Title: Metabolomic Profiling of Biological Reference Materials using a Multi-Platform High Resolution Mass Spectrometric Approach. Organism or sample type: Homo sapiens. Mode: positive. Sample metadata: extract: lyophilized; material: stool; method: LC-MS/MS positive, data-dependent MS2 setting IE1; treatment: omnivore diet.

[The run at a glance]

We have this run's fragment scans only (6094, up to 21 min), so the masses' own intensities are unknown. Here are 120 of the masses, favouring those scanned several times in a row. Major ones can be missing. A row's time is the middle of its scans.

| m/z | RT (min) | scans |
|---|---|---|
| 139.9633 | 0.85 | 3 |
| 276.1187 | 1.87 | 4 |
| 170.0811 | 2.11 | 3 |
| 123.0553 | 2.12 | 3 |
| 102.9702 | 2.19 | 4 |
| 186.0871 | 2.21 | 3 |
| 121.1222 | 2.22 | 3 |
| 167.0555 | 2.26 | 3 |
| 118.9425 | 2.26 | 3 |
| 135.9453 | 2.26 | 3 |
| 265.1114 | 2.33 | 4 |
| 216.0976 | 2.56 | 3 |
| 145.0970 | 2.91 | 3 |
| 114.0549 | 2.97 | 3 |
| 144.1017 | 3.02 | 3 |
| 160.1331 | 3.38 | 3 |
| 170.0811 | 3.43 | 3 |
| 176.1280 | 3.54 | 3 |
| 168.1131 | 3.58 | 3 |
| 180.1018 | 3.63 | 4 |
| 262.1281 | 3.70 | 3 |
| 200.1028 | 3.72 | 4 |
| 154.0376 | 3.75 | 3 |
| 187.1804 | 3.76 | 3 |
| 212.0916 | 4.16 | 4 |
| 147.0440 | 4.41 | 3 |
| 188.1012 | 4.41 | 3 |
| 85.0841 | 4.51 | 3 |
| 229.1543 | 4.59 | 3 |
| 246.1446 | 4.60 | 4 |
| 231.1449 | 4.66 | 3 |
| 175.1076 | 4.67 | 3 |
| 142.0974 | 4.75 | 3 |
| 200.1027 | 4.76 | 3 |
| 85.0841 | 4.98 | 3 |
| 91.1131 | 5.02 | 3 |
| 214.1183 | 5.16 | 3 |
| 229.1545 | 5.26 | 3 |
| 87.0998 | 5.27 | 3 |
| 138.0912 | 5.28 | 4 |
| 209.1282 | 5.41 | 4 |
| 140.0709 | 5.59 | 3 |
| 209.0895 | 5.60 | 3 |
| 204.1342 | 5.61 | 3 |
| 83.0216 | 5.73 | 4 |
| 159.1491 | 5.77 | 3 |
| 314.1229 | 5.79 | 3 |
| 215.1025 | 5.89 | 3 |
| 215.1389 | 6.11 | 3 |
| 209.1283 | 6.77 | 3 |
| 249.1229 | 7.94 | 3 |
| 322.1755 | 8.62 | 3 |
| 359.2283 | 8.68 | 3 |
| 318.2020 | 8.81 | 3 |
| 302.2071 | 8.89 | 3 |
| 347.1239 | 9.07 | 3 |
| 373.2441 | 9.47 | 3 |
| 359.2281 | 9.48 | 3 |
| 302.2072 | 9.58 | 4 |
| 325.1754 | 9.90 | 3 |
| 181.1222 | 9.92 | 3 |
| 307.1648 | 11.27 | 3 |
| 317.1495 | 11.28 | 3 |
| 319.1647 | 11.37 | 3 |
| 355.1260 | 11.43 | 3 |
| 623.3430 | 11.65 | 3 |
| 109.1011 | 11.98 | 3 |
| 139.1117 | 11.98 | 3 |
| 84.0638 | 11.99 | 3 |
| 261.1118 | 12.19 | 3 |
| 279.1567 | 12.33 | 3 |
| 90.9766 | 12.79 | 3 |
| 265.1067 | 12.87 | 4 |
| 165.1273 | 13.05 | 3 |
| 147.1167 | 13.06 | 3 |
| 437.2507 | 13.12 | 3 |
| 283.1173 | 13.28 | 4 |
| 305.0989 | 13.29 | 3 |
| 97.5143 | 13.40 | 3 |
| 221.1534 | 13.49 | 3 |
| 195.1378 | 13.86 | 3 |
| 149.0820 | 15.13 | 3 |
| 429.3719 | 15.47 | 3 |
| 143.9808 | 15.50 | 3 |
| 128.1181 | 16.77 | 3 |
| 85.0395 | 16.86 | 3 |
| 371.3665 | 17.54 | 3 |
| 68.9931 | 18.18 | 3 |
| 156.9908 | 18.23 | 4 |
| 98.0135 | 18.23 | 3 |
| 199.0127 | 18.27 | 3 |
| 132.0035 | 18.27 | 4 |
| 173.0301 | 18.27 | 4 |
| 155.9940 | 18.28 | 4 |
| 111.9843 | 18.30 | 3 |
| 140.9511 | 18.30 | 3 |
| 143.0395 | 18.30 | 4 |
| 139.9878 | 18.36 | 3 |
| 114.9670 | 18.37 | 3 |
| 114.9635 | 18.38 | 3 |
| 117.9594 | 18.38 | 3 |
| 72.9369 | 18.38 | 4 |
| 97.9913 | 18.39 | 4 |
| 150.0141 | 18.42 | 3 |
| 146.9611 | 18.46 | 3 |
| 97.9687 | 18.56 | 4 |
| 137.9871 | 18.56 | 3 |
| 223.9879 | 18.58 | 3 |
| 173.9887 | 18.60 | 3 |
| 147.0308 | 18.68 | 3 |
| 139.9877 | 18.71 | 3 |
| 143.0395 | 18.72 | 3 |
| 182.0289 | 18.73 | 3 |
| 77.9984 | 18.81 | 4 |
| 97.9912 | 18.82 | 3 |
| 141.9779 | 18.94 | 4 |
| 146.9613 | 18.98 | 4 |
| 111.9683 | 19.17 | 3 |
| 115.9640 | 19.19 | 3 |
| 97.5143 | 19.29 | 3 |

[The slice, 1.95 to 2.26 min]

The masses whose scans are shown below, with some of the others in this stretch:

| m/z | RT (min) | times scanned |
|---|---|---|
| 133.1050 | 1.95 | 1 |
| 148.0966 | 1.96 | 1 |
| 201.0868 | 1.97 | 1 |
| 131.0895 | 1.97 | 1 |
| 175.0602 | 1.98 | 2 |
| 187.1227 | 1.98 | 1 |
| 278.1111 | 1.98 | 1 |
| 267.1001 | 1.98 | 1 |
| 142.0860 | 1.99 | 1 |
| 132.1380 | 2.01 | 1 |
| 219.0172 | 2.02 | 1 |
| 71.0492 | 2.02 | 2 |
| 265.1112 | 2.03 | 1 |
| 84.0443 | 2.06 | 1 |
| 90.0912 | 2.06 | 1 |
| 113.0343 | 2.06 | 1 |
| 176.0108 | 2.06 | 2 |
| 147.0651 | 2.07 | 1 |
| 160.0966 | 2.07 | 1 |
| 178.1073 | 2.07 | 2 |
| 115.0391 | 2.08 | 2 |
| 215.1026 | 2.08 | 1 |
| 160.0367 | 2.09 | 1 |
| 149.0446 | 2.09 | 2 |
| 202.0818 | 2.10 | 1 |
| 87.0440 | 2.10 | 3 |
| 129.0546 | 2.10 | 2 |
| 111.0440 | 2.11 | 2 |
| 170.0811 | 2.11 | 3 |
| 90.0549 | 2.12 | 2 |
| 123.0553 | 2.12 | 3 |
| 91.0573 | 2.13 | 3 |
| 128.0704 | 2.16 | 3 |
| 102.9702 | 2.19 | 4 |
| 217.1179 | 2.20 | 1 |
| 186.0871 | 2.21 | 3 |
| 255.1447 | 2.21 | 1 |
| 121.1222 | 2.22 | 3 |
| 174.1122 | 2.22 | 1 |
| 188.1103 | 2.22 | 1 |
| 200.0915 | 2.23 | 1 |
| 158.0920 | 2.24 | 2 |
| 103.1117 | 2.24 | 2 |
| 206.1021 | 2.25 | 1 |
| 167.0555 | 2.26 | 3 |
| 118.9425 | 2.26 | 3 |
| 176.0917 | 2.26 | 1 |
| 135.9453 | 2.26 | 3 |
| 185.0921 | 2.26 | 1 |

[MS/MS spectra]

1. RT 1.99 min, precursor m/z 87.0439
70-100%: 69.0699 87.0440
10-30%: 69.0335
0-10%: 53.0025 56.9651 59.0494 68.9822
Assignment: Composition C4H7O2+; not identified further. This scan alone may not settle the call.

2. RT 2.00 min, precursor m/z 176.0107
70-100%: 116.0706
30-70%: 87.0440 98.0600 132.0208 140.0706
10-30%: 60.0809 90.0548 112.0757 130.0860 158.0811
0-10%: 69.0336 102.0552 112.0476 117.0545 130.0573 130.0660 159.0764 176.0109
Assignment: Best ion formula, uncertain: C7H7KNO2+. Another ion of the same compound would help confirm this.

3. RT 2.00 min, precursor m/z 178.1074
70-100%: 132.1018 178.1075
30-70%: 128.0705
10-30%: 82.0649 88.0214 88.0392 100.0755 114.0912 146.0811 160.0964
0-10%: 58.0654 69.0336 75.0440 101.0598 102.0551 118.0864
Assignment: Likely formula C7H15NO4 ([M+H]+, ion C7H16NO4+). (p = 0.98).
Annotated peaks:
m/z 58.0654 C3H8N+
m/z 69.0336 C4H5O+
m/z 75.0440 C3H7O2+
m/z 82.0649 C5H8N+
m/z 88.0392 C3H6NO2+ loss of C4H10O2
m/z 100.0755 C5H10NO+ loss of C2H6O3
m/z 101.0598 C5H9O2+ loss of C2H7NO2
m/z 102.0551 C4H8NO2+ loss of C3H8O2
m/z 114.0912 C6H12NO+ loss of CH2O2 + H2O
m/z 118.0864 C5H12NO2+ loss of C2H4O2
m/z 128.0705 C6H10NO2+
m/z 132.1018 C6H14NO2+ loss of CH2O2
m/z 146.0811 C6H12NO3+ loss of CH4O
m/z 160.0964 C7H14NO3+ loss of H2O
m/z 178.1075 precursor

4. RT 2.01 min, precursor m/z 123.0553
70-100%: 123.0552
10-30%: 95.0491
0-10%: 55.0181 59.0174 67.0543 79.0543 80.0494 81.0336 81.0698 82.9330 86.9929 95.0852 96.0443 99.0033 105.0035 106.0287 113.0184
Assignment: Composition C6H7N2O+; not identified further.

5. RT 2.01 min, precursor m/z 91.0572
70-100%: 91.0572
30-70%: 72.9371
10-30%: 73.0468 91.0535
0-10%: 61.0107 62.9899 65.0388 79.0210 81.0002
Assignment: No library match. Formula: undetermined. Precursor loses H2O to 73.0468.

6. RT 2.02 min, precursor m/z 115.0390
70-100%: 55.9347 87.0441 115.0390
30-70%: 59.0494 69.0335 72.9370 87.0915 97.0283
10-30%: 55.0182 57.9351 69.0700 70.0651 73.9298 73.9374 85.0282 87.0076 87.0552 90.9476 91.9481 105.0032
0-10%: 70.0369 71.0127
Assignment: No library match. Formula: undetermined. Precursor loses H2O to 97.0283, CO to 87.0441, C2H4 to 87.0076, CH2O2 to 69.0335. By mass alone: 97.0283 C5H5O2+, 87.0441 C4H7O2+, 87.0076 C3H3O3+, 85.0282 C4H5O2+, 71.0127 C3H3O2+, 69.0335 C4H5O+, 59.0494 C3H7O+, 55.0182 C3H3O+.

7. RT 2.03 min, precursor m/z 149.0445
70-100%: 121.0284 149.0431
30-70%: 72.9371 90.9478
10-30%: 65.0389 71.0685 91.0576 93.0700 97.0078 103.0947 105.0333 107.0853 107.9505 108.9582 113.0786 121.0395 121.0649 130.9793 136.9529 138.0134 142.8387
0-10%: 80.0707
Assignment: Best ion formula, uncertain: C5H9O5+. Another ion of the same compound would help confirm this.

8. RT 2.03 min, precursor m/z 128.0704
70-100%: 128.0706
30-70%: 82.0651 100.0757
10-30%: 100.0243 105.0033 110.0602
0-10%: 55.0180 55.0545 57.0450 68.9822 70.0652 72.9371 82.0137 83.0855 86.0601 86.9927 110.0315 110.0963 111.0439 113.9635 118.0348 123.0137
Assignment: Best ion formula, uncertain: C6H10NO2+. (p = 0.72).
Annotated peaks:
m/z 55.0180 C3H3O+ loss of C3H7NO
m/z 55.0545 C4H7+ loss of C2H3NO2
m/z 70.0652 C4H8N+ loss of C2H2O2
m/z 82.0651 C5H8N+ loss of CH2O2
m/z 86.0601 C4H8NO+ loss of C2H2O
m/z 100.0757 C5H10NO+ loss of CO
m/z 110.0602 C6H8NO+ loss of H2O
m/z 111.0439 C6H7O2+ loss of NH3
m/z 128.0706 precursor

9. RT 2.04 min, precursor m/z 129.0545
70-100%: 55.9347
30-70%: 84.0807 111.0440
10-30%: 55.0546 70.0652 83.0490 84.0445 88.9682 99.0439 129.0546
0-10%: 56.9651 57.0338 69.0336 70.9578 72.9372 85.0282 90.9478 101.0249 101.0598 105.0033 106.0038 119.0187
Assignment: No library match. Formula: undetermined. Precursor loses H2O to 111.0440, CH2O to 99.0439, CH2O2 to 83.0490, C2H2O3 to 55.0546. By mass alone: 111.0440 C6H7O2+, 101.0598 C5H9O2+, 99.0439 C5H7O2+, 85.0282 C4H5O2+, 84.0445 C4H6NO+, 83.0490 C5H7O+, 69.0336 C4H5O+, 57.0338 C3H5O+, 55.0546 C4H7+.

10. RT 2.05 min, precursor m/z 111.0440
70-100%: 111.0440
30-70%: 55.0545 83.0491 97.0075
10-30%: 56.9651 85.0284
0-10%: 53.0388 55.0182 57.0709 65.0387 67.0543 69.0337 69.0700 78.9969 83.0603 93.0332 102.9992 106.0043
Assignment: Composition C6H7O2+; not identified further. (p = 1.00).
Annotated peaks:
m/z 53.0388 C4H5+ loss of C2H2O2
m/z 55.0182 C3H3O+ loss of C3H4O
m/z 55.0545 C4H7+ loss of C2O2
m/z 65.0387 C5H5+ loss of CH2O2
m/z 67.0543 C5H7+ loss of CO2
m/z 69.0337 C4H5O+ loss of C2H2O
m/z 83.0491 C5H7O+ loss of CO
m/z 85.0284 C4H5O2+ loss of C2H2
m/z 93.0332 C6H5O+ loss of H2O
m/z 111.0440 precursor

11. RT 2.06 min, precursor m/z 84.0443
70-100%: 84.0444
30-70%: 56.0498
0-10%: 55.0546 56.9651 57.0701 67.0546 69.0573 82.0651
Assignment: Likely formula C4H5NO ([M+H]+, ion C4H6NO+). This scan alone may not settle the call. (p = 0.84).
Annotated peaks:
m/z 56.0498 C3H6N+ loss of CO
m/z 84.0444 precursor
Possible structures for C4H5NO [M+H]+ (probability):
3-methylideneazetidin-2-one, C=C1CNC1=O: 7%
allyl isocyanate, C=CCN=C=O: 4%
3-ethenylaziridin-2-one, C=CC1NC1=O: 3%
none of these: 86%

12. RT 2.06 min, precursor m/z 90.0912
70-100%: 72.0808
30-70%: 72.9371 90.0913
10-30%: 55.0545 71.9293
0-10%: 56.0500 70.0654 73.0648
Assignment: Likely formula C4H11NO ([M+H]+, ion C4H12NO+). This scan alone may not settle the call. (p = 0.86).
Annotated peaks:
m/z 55.0545 C4H7+ loss of H2O + NH3
m/z 56.0500 C3H6N+
m/z 72.0808 C4H10N+ loss of H2O
m/z 73.0648 C4H9O+ loss of NH3
m/z 90.0913 precursor
Possible structures for C4H11NO [M+H]+ (probability):
4-Amino-1-butanol, NCCCCO: 22%
2-Amino-2-methylpropan-1-ol, CC(C)(N)CO: 3%
none of these: 75%

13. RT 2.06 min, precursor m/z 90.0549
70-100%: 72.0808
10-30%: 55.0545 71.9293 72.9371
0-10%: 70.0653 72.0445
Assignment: Composition C3H8NO2+; not identified further. Much of the strong signal is not assigned to this ion.

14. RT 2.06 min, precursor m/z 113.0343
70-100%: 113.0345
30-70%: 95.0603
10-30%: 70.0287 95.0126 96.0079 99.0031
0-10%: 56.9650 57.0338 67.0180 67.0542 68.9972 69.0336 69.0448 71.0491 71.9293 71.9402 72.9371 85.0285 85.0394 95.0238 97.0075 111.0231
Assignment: Likely formula C4H4N2O2 ([M+H]+, ion C4H5N2O2+).

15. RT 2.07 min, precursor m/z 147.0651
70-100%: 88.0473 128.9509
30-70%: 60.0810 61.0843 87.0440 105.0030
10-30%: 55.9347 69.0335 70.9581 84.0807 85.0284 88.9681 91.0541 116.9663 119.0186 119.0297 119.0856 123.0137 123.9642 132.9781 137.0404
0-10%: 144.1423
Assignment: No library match. Formula: undetermined. Precursor loses C2H4O2 to 87.0440. By mass alone: 87.0440 C4H7O2+, 85.0284 C4H5O2+, 84.0807 C5H10N+, 69.0335 C4H5O+.

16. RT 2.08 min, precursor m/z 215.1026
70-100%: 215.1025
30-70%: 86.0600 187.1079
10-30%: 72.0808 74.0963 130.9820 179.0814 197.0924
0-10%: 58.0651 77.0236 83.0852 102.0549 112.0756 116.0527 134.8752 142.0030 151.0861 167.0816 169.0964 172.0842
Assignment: Likely formula C9H14N2O4 ([M+H]+, ion C9H15N2O4+). (p = 0.97). Class: Carboxylic acids and derivatives.
Annotated peaks:
m/z 58.0651 C3H8N+
m/z 72.0808 C4H10N+
m/z 74.0963 C4H12N+
m/z 77.0236 C2H5O3+
m/z 83.0852 C6H11+
m/z 86.0600 C4H8NO+
m/z 102.0549 C4H8NO2+
m/z 112.0756 C6H10NO+
m/z 151.0861 C8H11N2O+ loss of CH2O2 + H2O
m/z 167.0816 C8H11N2O2+ loss of CH4O2
m/z 169.0964 C8H13N2O2+ loss of CH2O2
m/z 179.0814 C9H11N2O2+ loss of 2 H2O
m/z 187.1079 C8H15N2O3+ loss of CO
m/z 197.0924 C9H13N2O3+ loss of H2O
m/z 215.1025 precursor

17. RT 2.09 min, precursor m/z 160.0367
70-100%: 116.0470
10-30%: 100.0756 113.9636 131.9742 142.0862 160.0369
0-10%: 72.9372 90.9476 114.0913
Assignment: Likely formula C7H7NO2 ([M+Na]+, ion C7H7NNaO2+). (p = 0.86).
Annotated peaks:
m/z 116.0470 C6H7NNa+ loss of CO2
m/z 160.0369 precursor

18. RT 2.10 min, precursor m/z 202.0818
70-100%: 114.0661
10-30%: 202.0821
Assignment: Likely formula C7H11N3O4 ([M+H]+, ion C7H12N3O4+). (p = 0.82).
Annotated peaks:
m/z 114.0661 C4H8N3O+ loss of C3H4O3
m/z 202.0821 precursor

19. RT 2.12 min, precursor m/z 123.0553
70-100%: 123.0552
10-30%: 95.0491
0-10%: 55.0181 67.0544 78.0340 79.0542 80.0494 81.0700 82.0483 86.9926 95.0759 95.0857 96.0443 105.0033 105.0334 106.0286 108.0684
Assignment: Likely formula C6H6N2O ([M+H]+, ion C6H7N2O+).

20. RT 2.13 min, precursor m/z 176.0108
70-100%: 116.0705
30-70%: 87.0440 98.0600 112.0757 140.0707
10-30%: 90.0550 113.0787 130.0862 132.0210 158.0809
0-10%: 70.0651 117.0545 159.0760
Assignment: Appears at about the same time as scan 17, and together they fit one molecule, C7H7NO2, as [M+Na]+ there and [M+K]+ here. Without that clue: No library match. Formula: undetermined. Precursor loses CO2 to 132.0210. By mass alone: 87.0440 C4H7O2+.

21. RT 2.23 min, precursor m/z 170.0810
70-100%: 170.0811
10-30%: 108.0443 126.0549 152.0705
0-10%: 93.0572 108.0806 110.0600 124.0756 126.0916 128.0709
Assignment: Composition C8H12NO3+; not identified further. (p = 1.00).
Annotated peaks:
m/z 108.0443 C6H6NO+ loss of C2H6O2
m/z 108.0806 C7H10N+ loss of CH2O3
m/z 110.0600 C6H8NO+ loss of C2H4O2
m/z 124.0756 C7H10NO+ loss of CH2O2
m/z 126.0549 C6H8NO2+ loss of C2H4O
m/z 126.0916 C7H12NO+ loss of CO2
m/z 128.0709 C6H10NO2+ loss of C2H2O
m/z 152.0705 C8H10NO2+ loss of H2O
m/z 170.0811 precursor

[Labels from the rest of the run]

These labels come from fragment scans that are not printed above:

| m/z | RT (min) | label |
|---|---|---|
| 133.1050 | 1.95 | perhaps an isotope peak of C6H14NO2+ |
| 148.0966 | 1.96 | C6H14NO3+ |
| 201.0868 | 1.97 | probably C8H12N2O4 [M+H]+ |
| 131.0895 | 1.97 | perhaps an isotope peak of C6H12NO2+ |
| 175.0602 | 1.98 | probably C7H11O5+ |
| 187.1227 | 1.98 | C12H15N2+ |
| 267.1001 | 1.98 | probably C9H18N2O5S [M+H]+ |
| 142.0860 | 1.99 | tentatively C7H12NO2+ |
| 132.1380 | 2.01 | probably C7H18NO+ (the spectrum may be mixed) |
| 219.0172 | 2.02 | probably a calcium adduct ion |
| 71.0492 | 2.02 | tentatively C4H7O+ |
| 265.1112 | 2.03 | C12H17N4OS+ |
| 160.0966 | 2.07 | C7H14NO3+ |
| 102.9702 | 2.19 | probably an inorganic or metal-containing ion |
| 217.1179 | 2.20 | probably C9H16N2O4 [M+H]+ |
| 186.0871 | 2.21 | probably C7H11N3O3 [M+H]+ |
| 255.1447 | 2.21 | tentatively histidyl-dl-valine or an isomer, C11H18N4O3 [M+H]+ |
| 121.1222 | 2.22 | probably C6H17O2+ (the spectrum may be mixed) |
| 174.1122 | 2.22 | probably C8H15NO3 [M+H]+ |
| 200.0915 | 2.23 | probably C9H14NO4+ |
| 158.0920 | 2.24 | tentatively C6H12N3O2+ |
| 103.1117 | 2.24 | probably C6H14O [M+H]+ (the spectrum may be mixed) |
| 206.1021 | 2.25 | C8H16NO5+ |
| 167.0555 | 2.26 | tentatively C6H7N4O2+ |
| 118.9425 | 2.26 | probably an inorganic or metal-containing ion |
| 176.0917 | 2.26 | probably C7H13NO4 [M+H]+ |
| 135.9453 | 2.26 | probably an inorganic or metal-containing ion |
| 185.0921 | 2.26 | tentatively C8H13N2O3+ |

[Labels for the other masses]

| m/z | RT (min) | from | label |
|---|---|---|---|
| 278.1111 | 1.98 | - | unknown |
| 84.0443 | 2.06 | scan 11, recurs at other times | probably C4H5NO [M+H]+ (perhaps background, or a peak's tail) |
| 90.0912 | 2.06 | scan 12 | probably C4H11NO [M+H]+ |
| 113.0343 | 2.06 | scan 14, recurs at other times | probably C4H4N2O2 [M+H]+ (perhaps background, or a peak's tail) |
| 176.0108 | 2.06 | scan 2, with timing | probably [M+K]+ of the molecule that gives 160.0367 (C7H7NO2) |
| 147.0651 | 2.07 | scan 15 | unknown |
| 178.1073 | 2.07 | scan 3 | probably C7H15NO4 [M+H]+ |
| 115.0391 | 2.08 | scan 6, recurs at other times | unknown (perhaps background, or a peak's tail) |
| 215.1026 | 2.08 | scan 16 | probably C9H14N2O4 [M+H]+ |
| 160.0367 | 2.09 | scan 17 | probably C7H7NO2 [M+Na]+ |
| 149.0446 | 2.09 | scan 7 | tentatively C5H9O5+ |
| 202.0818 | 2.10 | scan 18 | probably C7H11N3O4 [M+H]+ |
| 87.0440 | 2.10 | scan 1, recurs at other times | probably C4H7O2+ (perhaps background, or a peak's tail) |
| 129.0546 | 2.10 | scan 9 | unknown |
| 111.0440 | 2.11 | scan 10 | C6H7O2+ |
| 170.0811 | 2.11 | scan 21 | C8H12NO3+ |
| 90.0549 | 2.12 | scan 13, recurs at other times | probably C3H8NO2+ (the spectrum may be mixed) (perhaps background, or a peak's tail) |
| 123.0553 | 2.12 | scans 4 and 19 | probably C6H6N2O [M+H]+ |
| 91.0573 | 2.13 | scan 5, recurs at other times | unknown (perhaps background, or a peak's tail) |
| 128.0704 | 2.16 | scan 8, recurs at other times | tentatively C6H10NO2+ (perhaps background, or a peak's tail) |
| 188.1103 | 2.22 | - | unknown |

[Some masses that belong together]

- At 2.09 min, 2 masses probably come from one molecule, C7H7NO2: 160.0367 [M+Na]+ and 176.0108 [M+K]+.